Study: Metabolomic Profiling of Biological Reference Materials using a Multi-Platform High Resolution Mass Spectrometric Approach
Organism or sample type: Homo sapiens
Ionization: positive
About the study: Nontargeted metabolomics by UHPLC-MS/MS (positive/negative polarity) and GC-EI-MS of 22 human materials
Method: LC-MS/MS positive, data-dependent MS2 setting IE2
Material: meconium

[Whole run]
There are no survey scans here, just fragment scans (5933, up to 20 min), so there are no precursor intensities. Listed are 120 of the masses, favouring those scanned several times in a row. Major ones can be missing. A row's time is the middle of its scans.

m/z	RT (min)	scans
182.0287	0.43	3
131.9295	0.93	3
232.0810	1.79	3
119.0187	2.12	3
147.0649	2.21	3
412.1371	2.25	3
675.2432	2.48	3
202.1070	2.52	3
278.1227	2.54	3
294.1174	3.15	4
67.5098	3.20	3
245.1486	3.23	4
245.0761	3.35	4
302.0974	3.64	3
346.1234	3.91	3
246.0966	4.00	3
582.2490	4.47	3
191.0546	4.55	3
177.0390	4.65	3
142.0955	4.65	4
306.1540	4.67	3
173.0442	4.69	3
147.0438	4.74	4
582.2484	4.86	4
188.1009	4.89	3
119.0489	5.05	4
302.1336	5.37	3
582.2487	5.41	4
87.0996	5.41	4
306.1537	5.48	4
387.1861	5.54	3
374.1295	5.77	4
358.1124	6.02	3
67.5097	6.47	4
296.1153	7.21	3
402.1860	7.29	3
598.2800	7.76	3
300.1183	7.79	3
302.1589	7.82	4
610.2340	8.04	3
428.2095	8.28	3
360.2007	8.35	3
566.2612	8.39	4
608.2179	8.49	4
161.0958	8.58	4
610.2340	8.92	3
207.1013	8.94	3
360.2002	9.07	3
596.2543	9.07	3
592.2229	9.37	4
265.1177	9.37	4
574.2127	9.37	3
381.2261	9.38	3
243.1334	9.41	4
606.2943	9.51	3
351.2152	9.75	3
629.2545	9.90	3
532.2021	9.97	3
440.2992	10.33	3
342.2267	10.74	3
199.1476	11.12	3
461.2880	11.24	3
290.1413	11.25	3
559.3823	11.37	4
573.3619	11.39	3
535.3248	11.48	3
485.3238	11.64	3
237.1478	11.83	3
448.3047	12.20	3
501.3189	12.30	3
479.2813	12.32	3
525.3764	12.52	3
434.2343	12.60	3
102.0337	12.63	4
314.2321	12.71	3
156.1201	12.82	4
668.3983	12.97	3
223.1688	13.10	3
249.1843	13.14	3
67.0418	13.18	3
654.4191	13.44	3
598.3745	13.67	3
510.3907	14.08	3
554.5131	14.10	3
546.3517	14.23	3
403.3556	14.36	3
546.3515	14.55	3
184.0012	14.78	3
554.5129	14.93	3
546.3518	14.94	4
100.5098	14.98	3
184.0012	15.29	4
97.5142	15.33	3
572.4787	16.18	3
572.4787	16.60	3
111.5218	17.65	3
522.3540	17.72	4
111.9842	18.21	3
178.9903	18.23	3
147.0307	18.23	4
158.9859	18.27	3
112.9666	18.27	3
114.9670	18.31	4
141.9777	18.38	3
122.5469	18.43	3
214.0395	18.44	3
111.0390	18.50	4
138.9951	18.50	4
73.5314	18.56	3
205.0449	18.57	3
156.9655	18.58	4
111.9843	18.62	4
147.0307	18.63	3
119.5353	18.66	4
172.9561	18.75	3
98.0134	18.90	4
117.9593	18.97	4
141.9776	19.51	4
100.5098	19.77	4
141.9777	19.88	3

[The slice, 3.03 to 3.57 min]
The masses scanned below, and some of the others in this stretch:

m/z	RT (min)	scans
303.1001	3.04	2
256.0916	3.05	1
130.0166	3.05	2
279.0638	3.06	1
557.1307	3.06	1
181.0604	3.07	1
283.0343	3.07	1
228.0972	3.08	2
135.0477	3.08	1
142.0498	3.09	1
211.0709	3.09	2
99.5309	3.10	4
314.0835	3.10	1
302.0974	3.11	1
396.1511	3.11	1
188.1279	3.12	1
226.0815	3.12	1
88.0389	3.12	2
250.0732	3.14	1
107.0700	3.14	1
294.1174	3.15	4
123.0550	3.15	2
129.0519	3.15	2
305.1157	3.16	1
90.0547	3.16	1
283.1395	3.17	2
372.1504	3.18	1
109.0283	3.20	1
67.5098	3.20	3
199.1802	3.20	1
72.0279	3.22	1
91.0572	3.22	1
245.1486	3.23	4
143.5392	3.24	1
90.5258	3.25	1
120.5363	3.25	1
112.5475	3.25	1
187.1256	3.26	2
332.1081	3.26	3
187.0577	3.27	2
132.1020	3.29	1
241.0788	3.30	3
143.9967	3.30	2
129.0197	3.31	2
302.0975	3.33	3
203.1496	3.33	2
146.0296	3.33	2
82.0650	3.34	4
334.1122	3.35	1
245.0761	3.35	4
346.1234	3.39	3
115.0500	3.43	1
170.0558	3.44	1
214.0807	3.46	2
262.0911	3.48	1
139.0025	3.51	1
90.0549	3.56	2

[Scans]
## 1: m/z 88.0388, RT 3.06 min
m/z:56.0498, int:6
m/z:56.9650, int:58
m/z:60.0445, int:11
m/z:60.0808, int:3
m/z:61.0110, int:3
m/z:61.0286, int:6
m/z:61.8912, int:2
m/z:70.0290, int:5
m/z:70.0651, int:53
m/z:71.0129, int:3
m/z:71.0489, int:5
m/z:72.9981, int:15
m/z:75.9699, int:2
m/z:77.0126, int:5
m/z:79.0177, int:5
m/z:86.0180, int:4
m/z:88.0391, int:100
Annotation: Ion formula probably C3H6NO2+.

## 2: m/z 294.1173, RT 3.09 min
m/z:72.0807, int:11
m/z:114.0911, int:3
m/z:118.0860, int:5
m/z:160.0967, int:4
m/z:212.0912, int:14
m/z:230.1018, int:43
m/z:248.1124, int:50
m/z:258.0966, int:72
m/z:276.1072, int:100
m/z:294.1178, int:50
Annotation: C11H20NO8+; most likely C11H19NO8 as [M+H]+. No structure assigned. Confidence 0.99. Likely class: Carboxylic acids and derivatives.
Chance of each structure for C11H19NO8 [M+H]+:
  CC(C)C(NC(=O)C1OC(O)C(O)C(O)C1O)C(=O)O (in silico) (0.22)
  none of these (0.78)
Assigned peaks:
  m/z 72.0807 C4H10N+
  m/z 118.0860 C5H12NO2+
  m/z 212.0912 C10H14NO4+
  m/z 230.1018 C10H16NO5+
  m/z 248.1124 C10H18NO6+
  m/z 258.0966 C11H16NO6+
  m/z 276.1072 C11H18NO7+
  m/z 294.1178 C11H20NO8+ (precursor)

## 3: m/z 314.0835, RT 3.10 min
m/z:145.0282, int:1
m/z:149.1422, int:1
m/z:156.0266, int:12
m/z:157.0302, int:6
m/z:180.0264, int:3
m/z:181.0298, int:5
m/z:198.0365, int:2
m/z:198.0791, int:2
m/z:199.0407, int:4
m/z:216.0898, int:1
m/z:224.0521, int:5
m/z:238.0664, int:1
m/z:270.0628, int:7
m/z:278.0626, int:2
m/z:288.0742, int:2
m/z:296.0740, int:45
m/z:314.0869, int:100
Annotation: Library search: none. Tentative formulas, best first: C11H17NNaO8+, score 0.73; C11H15F3NO6+, score 0.12. The first would be C11H17NO8 as [M+Na]+. If C11H17NNaO8+: fragment formulas: 296.0740 C11H15NNaO7+, 224.0521 C8H11NNaO5+, 198.0365 C6H9NNaO5+, 180.0264 C6H7NNaO4+, 156.0266 C4H7NNaO4+. Mass differences fit H2O to 296.0740.

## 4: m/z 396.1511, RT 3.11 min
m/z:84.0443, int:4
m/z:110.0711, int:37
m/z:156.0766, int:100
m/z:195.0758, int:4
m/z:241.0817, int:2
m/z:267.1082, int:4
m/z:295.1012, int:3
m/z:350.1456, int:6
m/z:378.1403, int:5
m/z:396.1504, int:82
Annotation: [M+H-H2O]+ of C16H23N5O8; a weak lead is NC(CCC(=O)O)C(=O)NC(CCC(=O)O)C(=O)NC(Cc1cnc[nH]1)C(=O)O or something close to it. Confidence 0.52. Likely class: Polypeptides.
Assigned peaks:
  m/z 110.0711 C5H8N3+
  m/z 156.0766 C6H10N3O2+
  m/z 350.1456 C15H20N5O5+
  m/z 378.1403 C16H20N5O6+
  m/z 396.1504 C16H22N5O7+ (precursor)

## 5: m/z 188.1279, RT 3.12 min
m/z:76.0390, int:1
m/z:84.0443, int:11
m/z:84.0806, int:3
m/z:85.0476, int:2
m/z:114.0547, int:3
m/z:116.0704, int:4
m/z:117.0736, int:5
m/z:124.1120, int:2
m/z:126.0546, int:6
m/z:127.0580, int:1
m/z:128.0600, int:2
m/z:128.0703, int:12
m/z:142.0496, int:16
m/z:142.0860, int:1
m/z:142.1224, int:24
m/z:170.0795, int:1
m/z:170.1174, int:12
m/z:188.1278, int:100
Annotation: C9H18NO3+; most likely C9H17NO3 as [M+H]+. No structure assigned. Confidence 0.93. Likely class: Carboxylic acids and derivatives.
Chance of each structure for C9H17NO3 [M+H]+:
  1-(2-hydroxybutyl)pyrrolidine-2-carboxylic acid, CCC(O)CN1CCCC1C(=O)O (0.32)
  1-(3-hydroxybutan-2-yl)pyrrolidine-2-carboxylic acid, CC(O)C(C)N1CCCC1C(=O)O (0.23)
  1-(3-hydroxybutyl)pyrrolidine-2-carboxylic acid, CC(O)CCN1CCCC1C(=O)O (0.05)
  1-(3-hydroxy-2-methylpropyl)pyrrolidine-2-carboxylic acid, CC(CO)CN1CCCC1C(=O)O (0.04)
  none of these (0.36)
Assigned peaks:
  m/z 76.0390 C2H6NO2+
  m/z 84.0443 C4H6NO+
  m/z 84.0806 C5H10N+
  m/z 114.0547 C5H8NO2+
  m/z 116.0704 C5H10NO2+
  m/z 124.1120 C8H14N+
  m/z 126.0546 C6H8NO2+
  m/z 128.0703 C6H10NO2+
  m/z 142.0860 C7H12NO2+
  m/z 142.1224 C8H16NO+
  m/z 170.1174 C9H16NO2+
  m/z 188.1278 C9H18NO3+ (precursor)

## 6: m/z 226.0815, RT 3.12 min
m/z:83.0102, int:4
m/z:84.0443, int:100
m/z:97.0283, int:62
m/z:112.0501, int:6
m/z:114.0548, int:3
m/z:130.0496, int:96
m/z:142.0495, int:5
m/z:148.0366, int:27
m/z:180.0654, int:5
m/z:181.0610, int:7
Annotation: Ion formula probably C9H12N3O4+. Confidence 0.75.
Chance of each structure for C9H11N3O4 [M+H]+:
  Ancitabine, N=c1ccn2c(n1)OC1C(O)C(CO)OC12 (0.22)
  none of these (0.78)
Assigned peaks:
  m/z 84.0443 C4H6NO+
  m/z 97.0283 C5H5O2+
  m/z 112.0501 C4H6N3O+
  m/z 130.0496 C5H8NO3+
  m/z 142.0495 C6H8NO3+
  m/z 181.0610 C8H9N2O3+

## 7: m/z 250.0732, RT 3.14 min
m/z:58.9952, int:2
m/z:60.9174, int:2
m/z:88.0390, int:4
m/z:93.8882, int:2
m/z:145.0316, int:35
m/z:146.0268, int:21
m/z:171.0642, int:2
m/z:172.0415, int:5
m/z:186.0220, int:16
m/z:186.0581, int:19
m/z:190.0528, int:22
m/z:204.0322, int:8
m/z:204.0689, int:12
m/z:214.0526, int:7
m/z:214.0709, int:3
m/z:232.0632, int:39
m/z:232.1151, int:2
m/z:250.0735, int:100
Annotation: C9H16NO5S+; most likely C9H15NO5S as [M+H]+. No structure assigned. Confidence 0.96. Likely class: Carboxylic acids and derivatives.
Chance of each structure for C9H15NO5S [M+H]+:
  C=CCSCC(NC(CO)C(=O)O)C(=O)O (in silico) (0.12)
  none of these (0.88)
Assigned peaks:
  m/z 58.9952 C2H3S+
  m/z 88.0390 C3H6NO2+
  m/z 145.0316 C6H9O2S+
  m/z 146.0268 C5H8NO2S+
  m/z 171.0642 C8H11O4+
  m/z 172.0415 C7H10NO2S+
  m/z 186.0220 C7H8NO3S+
  m/z 186.0581 C8H12NO2S+
  m/z 190.0528 C7H12NO3S+
  m/z 204.0322 C7H10NO4S+
  m/z 204.0689 C8H14NO3S+
  m/z 214.0526 C9H12NO3S+
  m/z 214.0709 C9H12NO5+
  m/z 232.0632 C9H14NO4S+
  m/z 250.0735 C9H16NO5S+ (precursor)

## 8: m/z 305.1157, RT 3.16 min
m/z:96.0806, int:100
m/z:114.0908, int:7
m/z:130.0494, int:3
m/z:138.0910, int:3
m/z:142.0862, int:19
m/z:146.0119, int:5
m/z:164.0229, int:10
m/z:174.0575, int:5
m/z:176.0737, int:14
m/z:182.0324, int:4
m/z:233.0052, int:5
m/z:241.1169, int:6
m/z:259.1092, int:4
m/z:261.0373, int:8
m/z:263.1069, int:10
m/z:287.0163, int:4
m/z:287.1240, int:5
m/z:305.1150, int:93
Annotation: C12H21N2O5S+; most likely C12H20N2O5S as [M+H]+. No structure assigned. Confidence 0.79. Likely class: Carboxylic acids and derivatives.
Chance of each structure for C12H20N2O5S [M+H]+:
  CC1(C(=O)O)CCCN1CC(=O)NC1CCS(=O)(=O)C1 (0.05)
  CC(=O)NC(CCC(C)C1NC(C(=O)O)CS1)C(=O)O (0.04)
  CC1CCN(CC(=O)NC2CCS(=O)(=O)C2)C1C(=O)O (0.04)
  none of these (0.87)
Assigned peaks:
  m/z 96.0806 C6H10N+
  m/z 114.0908 C6H12NO+
  m/z 142.0862 C7H12NO2+
  m/z 174.0575 C7H12NO2S+
  m/z 176.0737 C7H14NO2S+
  m/z 305.1150 C12H21N2O5S+ (precursor)

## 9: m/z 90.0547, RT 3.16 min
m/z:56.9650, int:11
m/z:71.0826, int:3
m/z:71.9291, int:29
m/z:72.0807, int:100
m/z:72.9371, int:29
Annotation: Ion formula probably C3H8NO2+. Much of the strong signal is not assigned to this ion.

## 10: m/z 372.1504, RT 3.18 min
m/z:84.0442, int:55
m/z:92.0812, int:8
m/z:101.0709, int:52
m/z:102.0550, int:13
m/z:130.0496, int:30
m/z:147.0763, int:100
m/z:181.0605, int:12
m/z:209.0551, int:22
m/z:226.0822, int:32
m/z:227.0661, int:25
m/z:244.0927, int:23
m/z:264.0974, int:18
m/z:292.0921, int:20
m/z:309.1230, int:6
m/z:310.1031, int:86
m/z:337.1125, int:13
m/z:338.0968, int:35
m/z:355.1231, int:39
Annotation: Ion formula probably C14H22N5O7+. Confidence 0.88.
Chance of each structure for C14H23N5O8 [M+H-H2O]+:
  Gln-Asp-Gln, NC(=O)CCC(N)C(=O)NC(CC(=O)O)C(=O)NC(CCC(N)=O)C(=O)O (0.13)
  none of these (0.87)
Assigned peaks:
  m/z 84.0442 C4H6NO+
  m/z 101.0709 C4H9N2O+
  m/z 102.0550 C4H8NO2+
  m/z 130.0496 C5H8NO3+
  m/z 147.0763 C5H11N2O3+
  m/z 181.0605 C8H9N2O3+
  m/z 209.0551 C9H9N2O4+
  m/z 226.0822 C9H12N3O4+
  m/z 227.0661 C9H11N2O5+
  m/z 244.0927 C9H14N3O5+
  m/z 264.0974 C12H14N3O4+
  m/z 292.0921 C13H14N3O5+
  m/z 310.1031 C13H16N3O6+
  m/z 337.1125 C14H17N4O6+
  m/z 355.1231 C14H19N4O7+

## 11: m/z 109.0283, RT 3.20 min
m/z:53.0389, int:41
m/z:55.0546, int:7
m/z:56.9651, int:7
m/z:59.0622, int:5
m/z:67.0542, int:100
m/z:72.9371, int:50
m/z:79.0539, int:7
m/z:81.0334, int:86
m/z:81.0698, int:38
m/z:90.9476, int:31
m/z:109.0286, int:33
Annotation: Composition C6H5O2+; not identified further.

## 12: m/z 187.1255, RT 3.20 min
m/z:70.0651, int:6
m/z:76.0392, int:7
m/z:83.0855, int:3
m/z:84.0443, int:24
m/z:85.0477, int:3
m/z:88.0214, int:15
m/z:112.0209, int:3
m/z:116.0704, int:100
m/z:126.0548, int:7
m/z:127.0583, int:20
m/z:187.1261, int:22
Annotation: Ion formula probably C9H19N2S+. This scan alone may not settle the call. Much of the strong signal is not assigned to this ion.

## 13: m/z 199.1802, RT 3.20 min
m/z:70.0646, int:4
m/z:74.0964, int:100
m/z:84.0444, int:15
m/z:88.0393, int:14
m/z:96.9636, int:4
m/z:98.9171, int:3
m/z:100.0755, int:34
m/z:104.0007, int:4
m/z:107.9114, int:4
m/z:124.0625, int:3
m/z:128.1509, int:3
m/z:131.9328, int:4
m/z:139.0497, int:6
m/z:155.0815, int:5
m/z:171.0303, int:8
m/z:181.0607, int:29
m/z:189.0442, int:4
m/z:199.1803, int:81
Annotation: C11H23N2O+; most likely C11H22N2O as [M+H]+. No structure assigned. Confidence 0.70.
Chance of each structure for C11H22N2O [M+H]+:
  3-cyclohexyl-1,1-diethylurea, CCN(CC)C(=O)NC1CCCCC1 (0.34)
  none of these (0.66)
Assigned peaks:
  m/z 74.0964 C4H12N+
  m/z 84.0444 C4H6NO+
  m/z 100.0755 C5H10NO+
  m/z 199.1803 C11H23N2O+ (precursor)

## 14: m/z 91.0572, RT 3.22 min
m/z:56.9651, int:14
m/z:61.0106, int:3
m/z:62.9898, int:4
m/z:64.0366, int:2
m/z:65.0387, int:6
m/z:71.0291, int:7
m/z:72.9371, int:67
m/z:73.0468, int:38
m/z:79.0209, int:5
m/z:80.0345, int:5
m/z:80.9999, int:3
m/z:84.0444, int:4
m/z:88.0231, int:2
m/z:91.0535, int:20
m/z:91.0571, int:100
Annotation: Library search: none. No formula scored well. Mass differences fit H2O to 73.0468.

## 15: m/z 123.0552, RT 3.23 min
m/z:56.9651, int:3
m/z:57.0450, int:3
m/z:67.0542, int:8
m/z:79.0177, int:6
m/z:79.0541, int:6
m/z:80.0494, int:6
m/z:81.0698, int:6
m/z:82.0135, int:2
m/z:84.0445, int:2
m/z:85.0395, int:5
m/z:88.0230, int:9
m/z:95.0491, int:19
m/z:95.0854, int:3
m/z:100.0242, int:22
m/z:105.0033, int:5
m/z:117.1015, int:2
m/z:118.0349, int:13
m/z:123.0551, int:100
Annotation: Ion formula probably C6H7N2O+.

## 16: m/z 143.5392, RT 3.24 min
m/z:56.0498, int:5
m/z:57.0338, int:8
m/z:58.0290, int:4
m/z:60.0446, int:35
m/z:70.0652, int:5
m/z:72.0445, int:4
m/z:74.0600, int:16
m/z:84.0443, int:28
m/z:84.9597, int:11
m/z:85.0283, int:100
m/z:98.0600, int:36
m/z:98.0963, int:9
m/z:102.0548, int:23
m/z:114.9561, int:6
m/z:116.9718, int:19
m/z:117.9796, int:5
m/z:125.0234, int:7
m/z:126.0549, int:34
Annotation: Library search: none. No formula scored well.

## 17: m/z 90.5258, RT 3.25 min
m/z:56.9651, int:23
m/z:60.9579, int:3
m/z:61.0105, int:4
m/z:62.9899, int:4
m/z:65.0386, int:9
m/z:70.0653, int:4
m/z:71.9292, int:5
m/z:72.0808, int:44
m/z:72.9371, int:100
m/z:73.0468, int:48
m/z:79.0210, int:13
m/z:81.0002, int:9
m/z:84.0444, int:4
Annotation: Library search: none. No formula scored well.

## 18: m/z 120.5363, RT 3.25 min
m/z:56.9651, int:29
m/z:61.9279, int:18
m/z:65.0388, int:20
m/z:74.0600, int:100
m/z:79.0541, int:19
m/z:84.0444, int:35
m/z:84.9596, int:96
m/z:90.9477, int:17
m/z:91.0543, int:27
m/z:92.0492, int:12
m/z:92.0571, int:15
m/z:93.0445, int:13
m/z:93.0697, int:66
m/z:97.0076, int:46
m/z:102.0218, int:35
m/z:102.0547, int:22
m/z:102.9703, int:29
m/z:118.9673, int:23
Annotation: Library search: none. No formula scored well.

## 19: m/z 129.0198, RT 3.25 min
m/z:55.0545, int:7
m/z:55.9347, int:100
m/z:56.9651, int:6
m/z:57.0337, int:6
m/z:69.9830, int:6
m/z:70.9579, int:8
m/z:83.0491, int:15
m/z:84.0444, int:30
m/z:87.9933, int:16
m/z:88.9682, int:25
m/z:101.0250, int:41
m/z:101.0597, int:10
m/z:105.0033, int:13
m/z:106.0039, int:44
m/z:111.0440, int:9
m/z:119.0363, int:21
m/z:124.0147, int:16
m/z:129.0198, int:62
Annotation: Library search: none. No formula scored well. Mass differences fit CO to 101.0250. Small ions: 57.0337 C3H5O+.

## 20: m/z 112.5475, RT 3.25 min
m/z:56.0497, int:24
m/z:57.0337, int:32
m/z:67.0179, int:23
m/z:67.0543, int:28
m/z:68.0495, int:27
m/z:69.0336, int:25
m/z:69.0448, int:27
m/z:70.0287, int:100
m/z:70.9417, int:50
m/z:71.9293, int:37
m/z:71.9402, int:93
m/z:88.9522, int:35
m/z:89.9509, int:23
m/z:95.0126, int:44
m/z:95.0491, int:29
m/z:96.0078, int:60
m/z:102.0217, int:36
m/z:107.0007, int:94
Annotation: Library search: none. No formula scored well.

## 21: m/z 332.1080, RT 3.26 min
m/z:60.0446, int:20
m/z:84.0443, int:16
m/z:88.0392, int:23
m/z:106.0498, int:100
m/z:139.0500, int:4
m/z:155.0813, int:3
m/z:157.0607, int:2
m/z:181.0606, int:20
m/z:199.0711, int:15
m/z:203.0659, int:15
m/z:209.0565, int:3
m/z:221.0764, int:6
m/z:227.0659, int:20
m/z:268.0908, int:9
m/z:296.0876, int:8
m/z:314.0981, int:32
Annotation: C12H18N3O8+; most likely C12H17N3O8 as [M+H]+. No structure assigned. Confidence 0.87.
Chance of each structure:
  Glu-Asp-Ser, NC(CCC(=O)O)C(=O)NC(CC(=O)O)C(=O)NC(CO)C(=O)O as [M+H-H2O]+ (0.08)
  O=C(O)CC(NC(=O)C1CCC(=O)N1)C(=O)NC(CO)C(=O)O as [M+H]+ (in silico) (0.05)
  none of these (0.87)
Assigned peaks:
  m/z 60.0446 C2H6NO+
  m/z 84.0443 C4H6NO+
  m/z 88.0392 C3H6NO2+
  m/z 106.0498 C3H8NO3+
  m/z 181.0606 C8H9N2O3+
  m/z 199.0711 C8H11N2O4+
  m/z 203.0659 C7H11N2O5+
  m/z 221.0764 C7H13N2O6+
  m/z 227.0659 C9H11N2O5+
  m/z 296.0876 C12H14N3O6+
  m/z 314.0981 C12H16N3O7+

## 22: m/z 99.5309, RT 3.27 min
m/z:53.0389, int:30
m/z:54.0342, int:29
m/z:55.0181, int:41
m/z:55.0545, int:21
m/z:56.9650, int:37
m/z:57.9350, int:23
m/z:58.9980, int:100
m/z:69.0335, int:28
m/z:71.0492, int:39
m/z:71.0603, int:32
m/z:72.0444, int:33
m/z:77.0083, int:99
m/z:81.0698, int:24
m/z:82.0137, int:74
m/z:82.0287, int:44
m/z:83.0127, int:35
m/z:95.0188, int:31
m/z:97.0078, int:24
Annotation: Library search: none. No formula scored well.

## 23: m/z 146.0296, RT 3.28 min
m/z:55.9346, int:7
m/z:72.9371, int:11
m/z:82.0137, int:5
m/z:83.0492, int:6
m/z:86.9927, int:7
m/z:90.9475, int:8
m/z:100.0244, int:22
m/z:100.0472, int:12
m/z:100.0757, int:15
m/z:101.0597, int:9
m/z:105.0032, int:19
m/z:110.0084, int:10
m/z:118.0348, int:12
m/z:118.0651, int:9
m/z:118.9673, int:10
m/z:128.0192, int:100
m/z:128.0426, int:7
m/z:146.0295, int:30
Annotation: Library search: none. No formula scored well. Mass differences fit H2O to 128.0192, CO to 118.0348, CH2O2 to 100.0244.

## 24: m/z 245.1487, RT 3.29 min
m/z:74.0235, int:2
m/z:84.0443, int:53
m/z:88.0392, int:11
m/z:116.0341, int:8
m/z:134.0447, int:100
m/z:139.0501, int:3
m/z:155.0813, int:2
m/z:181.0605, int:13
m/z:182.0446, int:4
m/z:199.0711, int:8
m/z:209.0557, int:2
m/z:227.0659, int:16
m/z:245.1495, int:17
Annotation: Ion formula probably C11H21N2O4+. Confidence 0.51.
Assigned peaks:
  m/z 84.0443 C4H6NO+
  m/z 88.0392 C3H6NO2+
  m/z 116.0341 C4H6NO3+
  m/z 134.0447 C4H8NO4+
  m/z 245.1495 C11H21N2O4+ (precursor)

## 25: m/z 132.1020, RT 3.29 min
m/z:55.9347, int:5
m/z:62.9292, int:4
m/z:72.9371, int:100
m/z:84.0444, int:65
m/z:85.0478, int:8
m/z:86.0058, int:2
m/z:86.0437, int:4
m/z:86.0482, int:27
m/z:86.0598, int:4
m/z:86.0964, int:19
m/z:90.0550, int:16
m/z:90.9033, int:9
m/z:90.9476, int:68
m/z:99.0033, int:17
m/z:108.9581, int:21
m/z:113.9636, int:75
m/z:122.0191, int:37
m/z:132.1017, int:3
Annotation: C6H14NO2+; most likely C6H13NO2 as [M+H]+. No structure assigned. Much of the strong signal is not assigned to this ion.

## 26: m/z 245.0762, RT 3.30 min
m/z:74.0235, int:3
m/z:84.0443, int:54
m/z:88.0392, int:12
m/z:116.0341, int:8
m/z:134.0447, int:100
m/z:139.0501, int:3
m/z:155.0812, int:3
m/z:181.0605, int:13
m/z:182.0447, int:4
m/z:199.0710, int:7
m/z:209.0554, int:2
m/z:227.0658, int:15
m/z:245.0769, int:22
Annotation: [M+H]+ of C9H12N2O6; a weak lead is PyroGlu-Asp, O=C(O)CC(NC(=O)C1CCC(=O)N1)C(=O)O or something close to it. Confidence 0.67.
Assigned peaks:
  m/z 84.0443 C4H6NO+
  m/z 88.0392 C3H6NO2+
  m/z 116.0341 C4H6NO3+
  m/z 134.0447 C4H8NO4+
  m/z 181.0605 C8H9N2O3+
  m/z 182.0447 C8H8NO4+
  m/z 199.0710 C8H11N2O4+
  m/z 227.0658 C9H11N2O5+
  m/z 245.0769 C9H13N2O6+ (precursor)

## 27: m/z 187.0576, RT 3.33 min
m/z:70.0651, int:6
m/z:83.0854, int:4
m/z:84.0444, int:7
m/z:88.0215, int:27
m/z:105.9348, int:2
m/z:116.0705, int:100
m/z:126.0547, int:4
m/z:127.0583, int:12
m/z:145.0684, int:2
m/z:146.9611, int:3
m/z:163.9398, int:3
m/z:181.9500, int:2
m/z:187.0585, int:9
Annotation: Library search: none. No formula scored well. Small ions: 84.0444 C4H6NO+.

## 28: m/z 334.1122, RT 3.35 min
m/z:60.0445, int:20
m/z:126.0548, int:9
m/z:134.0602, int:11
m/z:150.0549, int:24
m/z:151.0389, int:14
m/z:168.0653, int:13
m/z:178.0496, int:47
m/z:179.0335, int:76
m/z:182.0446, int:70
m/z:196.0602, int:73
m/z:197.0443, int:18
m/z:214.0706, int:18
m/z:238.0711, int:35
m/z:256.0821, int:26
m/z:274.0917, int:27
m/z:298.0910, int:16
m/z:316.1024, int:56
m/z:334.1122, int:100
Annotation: Composition C13H20NO9+; not identified further. Confidence 1.00.
Chance of each structure:
  5-N-Acetyl-9-O-acetyl-2-deoxy-2,3-didehydro-neuraminic acid, CC(=O)NC1C(O)C=C(C(=O)O)OC1C(O)C(O)COC(C)=O as [M+H]+ (0.15)
  N-Acetyl-9-O-acetylneuraminic acid, CC(=O)NC1C(O)CC(O)(C(=O)O)OC1C(O)C(O)COC(C)=O as [M+H-H2O]+ (0.10)
  CC(=O)NC1C(O)CC2(OC(C)=O)OC1C(C(O)CO)OC2=O as [M+H]+ (0.05)
  CC(=O)NC1C(O)CC2(O)OC1C(C(O)COC(C)=O)OC2=O as [M+H]+ (0.03)
  none of these (0.67)
Assigned peaks:
  m/z 60.0445 C2H6NO+
  m/z 126.0548 C6H8NO2+
  m/z 134.0602 C8H8NO+
  m/z 150.0549 C8H8NO2+
  m/z 151.0389 C8H7O3+
  m/z 168.0653 C8H10NO3+
  m/z 178.0496 C9H8NO3+
  m/z 179.0335 C9H7O4+
  m/z 182.0446 C8H8NO4+
  m/z 196.0602 C9H10NO4+
  m/z 197.0443 C9H9O5+
  m/z 214.0706 C9H12NO5+
  m/z 238.0711 C11H12NO5+
  m/z 256.0821 C11H14NO6+
  m/z 274.0917 C11H16NO7+
  m/z 298.0910 C13H16NO7+
  m/z 316.1024 C13H18NO8+
  m/z 334.1122 C13H20NO9+ (precursor)

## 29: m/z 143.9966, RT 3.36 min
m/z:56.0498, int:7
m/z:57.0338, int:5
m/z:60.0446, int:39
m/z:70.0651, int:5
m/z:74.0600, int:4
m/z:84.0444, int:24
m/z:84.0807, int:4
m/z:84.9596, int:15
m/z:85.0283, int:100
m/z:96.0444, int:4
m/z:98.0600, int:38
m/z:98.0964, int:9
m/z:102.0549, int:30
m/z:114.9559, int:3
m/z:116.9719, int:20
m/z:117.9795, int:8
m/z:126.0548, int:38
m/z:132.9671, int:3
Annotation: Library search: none. No formula scored well.

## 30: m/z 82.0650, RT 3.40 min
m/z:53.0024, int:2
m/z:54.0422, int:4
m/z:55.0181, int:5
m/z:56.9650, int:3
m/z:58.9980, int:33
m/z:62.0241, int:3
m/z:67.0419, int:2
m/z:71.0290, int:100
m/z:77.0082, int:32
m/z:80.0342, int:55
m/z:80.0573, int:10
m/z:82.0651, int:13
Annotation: Ion formula probably C5H8N+. This scan alone may not settle the call. Much of the strong signal is not assigned to this ion.

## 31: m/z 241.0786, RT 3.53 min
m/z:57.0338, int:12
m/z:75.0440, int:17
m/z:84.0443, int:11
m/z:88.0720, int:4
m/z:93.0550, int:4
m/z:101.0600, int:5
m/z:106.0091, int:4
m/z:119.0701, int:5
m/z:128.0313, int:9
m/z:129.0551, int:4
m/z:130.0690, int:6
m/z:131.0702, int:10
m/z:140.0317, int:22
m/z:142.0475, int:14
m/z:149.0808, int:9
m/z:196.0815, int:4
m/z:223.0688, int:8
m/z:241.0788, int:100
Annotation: C8H14N2NaO5+; most likely C8H14N2O5 as [M+Na]+. No structure assigned. This scan alone may not settle the call. Confidence 0.84.
Assigned peaks:
  m/z 57.0338 C3H5O+
  m/z 75.0440 C3H7O2+
  m/z 84.0443 C4H6NO+
  m/z 93.0550 C3H9O3+
  m/z 101.0600 C5H9O2+
  m/z 119.0701 C5H11O3+
  m/z 128.0313 C3H7NNaO3+
  m/z 129.0551 C6H9O3+
  m/z 131.0702 C6H11O3+
  m/z 140.0317 C4H7NNaO3+
  m/z 142.0475 C4H9NNaO3+
  m/z 149.0808 C6H13O4+
  m/z 223.0688 C8H12N2NaO4+
  m/z 241.0788 C8H14N2NaO5+ (precursor)

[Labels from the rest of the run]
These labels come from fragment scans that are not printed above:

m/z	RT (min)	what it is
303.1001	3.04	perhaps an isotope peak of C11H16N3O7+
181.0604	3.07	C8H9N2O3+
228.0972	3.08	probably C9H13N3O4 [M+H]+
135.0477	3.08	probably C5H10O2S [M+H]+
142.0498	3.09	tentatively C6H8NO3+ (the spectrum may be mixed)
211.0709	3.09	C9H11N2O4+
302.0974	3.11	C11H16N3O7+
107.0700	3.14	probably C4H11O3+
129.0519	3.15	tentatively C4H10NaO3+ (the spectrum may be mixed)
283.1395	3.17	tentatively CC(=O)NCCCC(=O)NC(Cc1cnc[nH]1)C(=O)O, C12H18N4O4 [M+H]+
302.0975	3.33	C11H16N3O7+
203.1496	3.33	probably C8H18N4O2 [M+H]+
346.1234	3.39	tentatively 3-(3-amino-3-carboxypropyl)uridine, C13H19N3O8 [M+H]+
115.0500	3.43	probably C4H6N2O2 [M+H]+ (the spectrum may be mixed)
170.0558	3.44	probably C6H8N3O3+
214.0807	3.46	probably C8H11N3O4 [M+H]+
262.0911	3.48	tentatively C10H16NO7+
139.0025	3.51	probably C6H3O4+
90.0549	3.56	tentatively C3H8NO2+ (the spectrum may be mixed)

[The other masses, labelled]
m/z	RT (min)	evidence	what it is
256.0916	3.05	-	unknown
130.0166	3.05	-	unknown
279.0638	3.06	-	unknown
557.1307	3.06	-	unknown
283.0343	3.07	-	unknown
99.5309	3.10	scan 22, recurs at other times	unknown (perhaps background, or a peak's tail)
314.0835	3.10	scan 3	unknown
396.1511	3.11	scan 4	tentatively NC(CCC(=O)O)C(=O)NC(CCC(=O)O)C(=O)NC(Cc1cnc[nH]1)C(=O)O or an isomer, C16H23N5O8 [M+H-H2O]+
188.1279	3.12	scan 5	probably C9H17NO3 [M+H]+
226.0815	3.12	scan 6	tentatively C9H12N3O4+
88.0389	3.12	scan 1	tentatively C3H6NO2+
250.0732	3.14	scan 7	probably C9H15NO5S [M+H]+
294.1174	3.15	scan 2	probably C11H19NO8 [M+H]+
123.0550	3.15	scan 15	tentatively C6H7N2O+
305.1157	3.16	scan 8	probably C12H20N2O5S [M+H]+
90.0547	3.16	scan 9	tentatively C3H8NO2+ (the spectrum may be mixed)
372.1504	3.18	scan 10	tentatively C14H22N5O7+
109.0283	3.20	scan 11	probably C6H5O2+
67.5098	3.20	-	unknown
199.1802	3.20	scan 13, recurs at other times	probably C11H22N2O [M+H]+ (perhaps background, or a peak's tail)
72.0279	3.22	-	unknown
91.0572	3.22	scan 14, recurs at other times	unknown (perhaps background, or a peak's tail)
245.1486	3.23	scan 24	tentatively C11H21N2O4+
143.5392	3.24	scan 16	unknown
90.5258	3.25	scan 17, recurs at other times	unknown (perhaps background, or a peak's tail)
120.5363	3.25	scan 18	unknown
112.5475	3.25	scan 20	unknown
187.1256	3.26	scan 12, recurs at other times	tentatively C9H19N2S+ (the spectrum may be mixed) (perhaps background, or a peak's tail)
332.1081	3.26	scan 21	probably C12H17N3O8 [M+H]+
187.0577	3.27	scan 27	unknown
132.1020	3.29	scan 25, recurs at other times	probably C6H13NO2 [M+H]+ (the spectrum may be mixed) (perhaps background, or a peak's tail)
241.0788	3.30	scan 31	probably C8H14N2O5 [M+Na]+
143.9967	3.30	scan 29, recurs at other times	unknown (perhaps background, or a peak's tail)
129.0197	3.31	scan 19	unknown
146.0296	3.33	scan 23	unknown
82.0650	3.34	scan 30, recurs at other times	tentatively C5H8N+ (the spectrum may be mixed) (perhaps background, or a peak's tail)
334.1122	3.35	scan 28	C13H20NO9+
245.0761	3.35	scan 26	tentatively PyroGlu-Asp or an isomer, C9H12N2O6 [M+H]+